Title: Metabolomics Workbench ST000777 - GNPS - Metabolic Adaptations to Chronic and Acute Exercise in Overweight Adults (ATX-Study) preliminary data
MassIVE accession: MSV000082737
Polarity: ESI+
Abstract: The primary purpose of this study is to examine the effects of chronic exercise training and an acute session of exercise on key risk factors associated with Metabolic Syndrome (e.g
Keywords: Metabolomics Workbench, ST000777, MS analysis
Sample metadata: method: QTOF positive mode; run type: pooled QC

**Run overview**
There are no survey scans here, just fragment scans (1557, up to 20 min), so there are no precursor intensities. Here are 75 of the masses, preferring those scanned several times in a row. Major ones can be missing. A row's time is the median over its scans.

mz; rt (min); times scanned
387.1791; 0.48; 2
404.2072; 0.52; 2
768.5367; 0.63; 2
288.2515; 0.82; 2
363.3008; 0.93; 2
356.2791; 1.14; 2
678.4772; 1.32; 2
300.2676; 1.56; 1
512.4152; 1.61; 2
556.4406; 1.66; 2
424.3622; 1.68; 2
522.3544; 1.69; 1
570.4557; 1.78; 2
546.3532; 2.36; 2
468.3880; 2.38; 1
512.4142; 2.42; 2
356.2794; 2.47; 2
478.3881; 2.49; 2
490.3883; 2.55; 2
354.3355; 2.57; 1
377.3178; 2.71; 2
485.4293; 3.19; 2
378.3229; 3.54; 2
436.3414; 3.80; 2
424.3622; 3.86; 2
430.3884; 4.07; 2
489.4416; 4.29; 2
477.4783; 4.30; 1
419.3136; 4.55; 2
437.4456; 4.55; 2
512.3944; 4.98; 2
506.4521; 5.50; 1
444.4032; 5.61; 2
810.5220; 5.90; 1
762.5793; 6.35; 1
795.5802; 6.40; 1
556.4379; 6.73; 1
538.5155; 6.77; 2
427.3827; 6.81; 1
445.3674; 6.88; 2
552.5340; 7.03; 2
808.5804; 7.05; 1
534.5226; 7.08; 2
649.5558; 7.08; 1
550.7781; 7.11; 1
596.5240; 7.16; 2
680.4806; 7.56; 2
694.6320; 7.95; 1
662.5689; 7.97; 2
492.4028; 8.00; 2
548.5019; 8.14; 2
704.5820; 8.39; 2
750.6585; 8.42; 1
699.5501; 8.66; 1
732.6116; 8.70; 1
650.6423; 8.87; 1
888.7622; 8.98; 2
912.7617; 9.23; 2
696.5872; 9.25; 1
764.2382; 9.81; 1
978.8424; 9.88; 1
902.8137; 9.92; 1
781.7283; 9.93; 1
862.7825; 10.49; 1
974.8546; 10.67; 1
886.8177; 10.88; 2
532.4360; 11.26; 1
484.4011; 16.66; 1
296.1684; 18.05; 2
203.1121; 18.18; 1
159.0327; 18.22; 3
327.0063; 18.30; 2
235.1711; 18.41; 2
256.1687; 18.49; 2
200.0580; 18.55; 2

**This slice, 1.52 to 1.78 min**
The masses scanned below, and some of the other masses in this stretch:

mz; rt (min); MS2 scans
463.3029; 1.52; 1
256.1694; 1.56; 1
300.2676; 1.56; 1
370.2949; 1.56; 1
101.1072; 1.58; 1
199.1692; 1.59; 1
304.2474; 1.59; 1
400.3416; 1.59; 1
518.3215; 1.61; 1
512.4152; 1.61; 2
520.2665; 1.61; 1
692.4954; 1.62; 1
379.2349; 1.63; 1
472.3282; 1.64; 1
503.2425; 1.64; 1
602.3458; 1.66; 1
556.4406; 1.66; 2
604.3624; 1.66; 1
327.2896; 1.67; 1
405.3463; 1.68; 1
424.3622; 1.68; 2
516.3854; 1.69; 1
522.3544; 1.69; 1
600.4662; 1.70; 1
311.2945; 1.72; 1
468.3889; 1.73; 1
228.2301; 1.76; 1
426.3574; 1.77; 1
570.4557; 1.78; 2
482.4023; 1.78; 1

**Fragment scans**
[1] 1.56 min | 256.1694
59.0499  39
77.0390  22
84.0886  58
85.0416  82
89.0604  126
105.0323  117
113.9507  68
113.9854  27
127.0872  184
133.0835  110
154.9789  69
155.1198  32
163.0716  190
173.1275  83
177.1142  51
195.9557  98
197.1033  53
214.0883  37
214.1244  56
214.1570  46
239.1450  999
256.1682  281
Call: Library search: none. No confident formula. Neutral losses: NH3 to 239.1450.

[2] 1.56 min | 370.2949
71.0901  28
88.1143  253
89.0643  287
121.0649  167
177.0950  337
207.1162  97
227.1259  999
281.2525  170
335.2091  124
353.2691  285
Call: Best ion formula, uncertain: C21H40NO4+. A better scan would help confirm this.

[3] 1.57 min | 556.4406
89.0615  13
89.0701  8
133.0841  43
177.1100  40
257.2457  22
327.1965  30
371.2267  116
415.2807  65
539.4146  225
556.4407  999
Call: Likely formula C28H58O9 ([M+NH4]+, ion C28H62NO9+). Likely class: Organooxygen compounds. A better scan would help confirm this.
Possible structures for C28H58O9 [M+NH4]+ (probability):
0.44 Octaethylene glycol monododecyl ether, CCCCCCCCCCCCOCCOCCOCCOCCOCCOCCOCCOCCO
0.03 CCCCCCCCCCC(C)OCCOCCOCCOCCOCCOCCOCCOCCO (in silico)
0.53 none of these
Peak assignments:
556.4407 = precursor
539.4146 = C28H59O9+ (loss of NH3)
371.2267 = C16H35O9+

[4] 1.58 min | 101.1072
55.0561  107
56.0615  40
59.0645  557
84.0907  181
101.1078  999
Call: Best ion formula, uncertain: C5H13N2+. Possibly formed in the source.

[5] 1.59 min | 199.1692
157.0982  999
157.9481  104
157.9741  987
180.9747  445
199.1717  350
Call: Best ion formula, uncertain: C12H23O2+. Much of the strong signal is not assigned to this ion.

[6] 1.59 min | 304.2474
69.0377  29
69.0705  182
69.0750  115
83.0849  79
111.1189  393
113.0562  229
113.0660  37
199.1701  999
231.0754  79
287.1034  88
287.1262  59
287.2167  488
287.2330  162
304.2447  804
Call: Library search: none. No confident formula. Fragments with one fitting formula: 83.0849 C6H11+, 69.0705 C5H9+.

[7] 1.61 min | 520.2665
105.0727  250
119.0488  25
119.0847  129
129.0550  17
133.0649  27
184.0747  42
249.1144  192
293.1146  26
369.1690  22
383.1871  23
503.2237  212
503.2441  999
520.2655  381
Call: Best ion formula, uncertain: C31H38NO6+.
Peak assignments:
520.2655 = precursor
503.2441 = C31H35O6+ (loss of NH3)
249.1144 = C17H15NO+•
119.0847 = C9H11+

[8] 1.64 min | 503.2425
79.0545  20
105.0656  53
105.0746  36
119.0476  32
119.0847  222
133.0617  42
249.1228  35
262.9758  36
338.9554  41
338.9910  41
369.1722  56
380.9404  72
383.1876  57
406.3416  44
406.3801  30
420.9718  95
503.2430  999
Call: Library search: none. No confident formula. Fragments with one fitting formula: 119.0847 C9H11+, 105.0656 C3H9N2O2+, 79.0545 C6H7+.

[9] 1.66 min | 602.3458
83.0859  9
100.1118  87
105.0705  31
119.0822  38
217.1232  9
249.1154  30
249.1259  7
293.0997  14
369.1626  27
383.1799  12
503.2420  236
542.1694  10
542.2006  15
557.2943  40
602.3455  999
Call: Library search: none. No confident formula. Fragments with one fitting formula: 105.0705 C8H9+, 100.1118 C6H14N+.

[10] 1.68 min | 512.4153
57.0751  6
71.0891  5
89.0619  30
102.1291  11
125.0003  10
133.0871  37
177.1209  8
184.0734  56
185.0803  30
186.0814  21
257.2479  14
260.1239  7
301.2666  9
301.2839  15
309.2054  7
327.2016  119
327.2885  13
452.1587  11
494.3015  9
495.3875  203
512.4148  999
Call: Likely formula C26H54O8 ([M+NH4]+, ion C26H58NO8+). Likely class: Organooxygen compounds. A better scan would help confirm this.
Possible structures for C26H54O8 [M+NH4]+ (probability):
0.14 Dodecylheptaglycol, CCCCCCCCCCCCOCCOCCOCCOCCOCCOCCOCCO
0.06 CCCCCCCCCCC(C)OCCOCCOCCOCCOCCOCCOCCO (in silico)
0.05 CCCCCCCC(CCCC)OCCOCCOCCOCCOCCOCCOCCO
0.75 none of these
Peak assignments:
512.4148 = precursor
495.3875 = C26H55O8+ (loss of NH3)
327.2016 = C14H31O8+
257.2479 = C16H33O2+
185.0803 = C9H13O4+

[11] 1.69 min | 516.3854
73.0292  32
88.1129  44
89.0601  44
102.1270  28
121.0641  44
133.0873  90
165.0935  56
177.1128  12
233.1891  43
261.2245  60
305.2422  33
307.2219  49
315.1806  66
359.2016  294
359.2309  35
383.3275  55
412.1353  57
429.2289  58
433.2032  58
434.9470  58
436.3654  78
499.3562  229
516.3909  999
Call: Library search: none. No confident formula. Fragments with one fitting formula: 102.1270 C6H16N+, 89.0601 C4H9O2+, 88.1129 C5H14N+, 73.0292 C3H5O2+.

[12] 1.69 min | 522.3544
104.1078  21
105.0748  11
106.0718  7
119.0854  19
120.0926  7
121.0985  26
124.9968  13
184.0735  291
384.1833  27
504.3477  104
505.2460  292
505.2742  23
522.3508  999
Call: Fragments are those of a lysophosphatidylcholine. Mass fits LPC 18:1, C26H52NO7P, as [M+H]+.
Peak assignments:
522.3508 = precursor
504.3477 = C26H51NO6P+ (loss of H2O)
184.0735 = C5H15NO4P+
119.0854 = C9H11+
104.1078 = C5H14NO+

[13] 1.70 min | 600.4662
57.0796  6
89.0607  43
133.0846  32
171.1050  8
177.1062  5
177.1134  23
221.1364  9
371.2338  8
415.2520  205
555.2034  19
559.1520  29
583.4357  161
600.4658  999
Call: [M+NH4]+ of C30H62O10; probably Polidocanol, CCCCCCCCCCCCOCCOCCOCCOCCOCCOCCOCCOCCOCCO or a near isomer. A better scan would help confirm this.
Peak assignments:
600.4658 = precursor
415.2520 = C18H39O10+
89.0607 = C4H9O2+

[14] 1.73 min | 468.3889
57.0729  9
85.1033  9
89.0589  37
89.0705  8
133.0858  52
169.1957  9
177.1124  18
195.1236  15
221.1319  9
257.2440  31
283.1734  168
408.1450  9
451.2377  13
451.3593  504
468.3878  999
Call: Ion formula C24H54NO7+; adduct and structure open. A better scan would help confirm this.

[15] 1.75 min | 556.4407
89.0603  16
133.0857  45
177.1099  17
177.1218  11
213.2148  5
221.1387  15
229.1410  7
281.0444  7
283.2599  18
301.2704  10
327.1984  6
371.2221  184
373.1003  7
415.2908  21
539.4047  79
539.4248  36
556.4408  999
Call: Ion formula C28H62NO9+; adduct and structure open. A better scan would help confirm this.

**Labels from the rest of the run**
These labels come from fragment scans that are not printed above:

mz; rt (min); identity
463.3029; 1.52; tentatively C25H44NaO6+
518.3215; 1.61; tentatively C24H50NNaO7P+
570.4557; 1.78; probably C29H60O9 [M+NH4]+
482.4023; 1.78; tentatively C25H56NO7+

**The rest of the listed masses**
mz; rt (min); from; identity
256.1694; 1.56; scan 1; unassigned
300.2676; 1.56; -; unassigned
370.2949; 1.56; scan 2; tentatively C21H40NO4+, in a PEG-type series, so probably a contaminant
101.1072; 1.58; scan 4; tentatively C5H13N2+
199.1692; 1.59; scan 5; tentatively C12H23O2+ (the spectrum may be mixed)
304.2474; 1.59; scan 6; unassigned
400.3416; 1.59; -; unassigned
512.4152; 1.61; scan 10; probably C26H54O8 [M+NH4]+, in a PEG-type series, so probably a contaminant
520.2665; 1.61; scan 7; tentatively C31H38NO6+
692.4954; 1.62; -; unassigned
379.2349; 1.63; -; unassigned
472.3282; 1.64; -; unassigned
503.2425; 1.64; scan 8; unassigned
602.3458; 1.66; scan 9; unassigned
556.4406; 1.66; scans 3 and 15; probably C28H58O9 [M+NH4]+, in a PEG-type series, so probably a contaminant
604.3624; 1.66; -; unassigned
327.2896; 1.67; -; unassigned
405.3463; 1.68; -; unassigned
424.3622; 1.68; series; likely an ethoxylated polymer, in a series 44.026 Da apart in neutral mass
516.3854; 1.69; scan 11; unassigned
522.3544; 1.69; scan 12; LPC 18:1, C26H52NO7P [M+H]+
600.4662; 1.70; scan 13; likely Polidocanol or an isomer, C30H62O10 [M+NH4]+, usually a lab contaminant
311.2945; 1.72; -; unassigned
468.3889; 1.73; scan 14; probably C24H54NO7+, in a PEG-type series, so probably a contaminant
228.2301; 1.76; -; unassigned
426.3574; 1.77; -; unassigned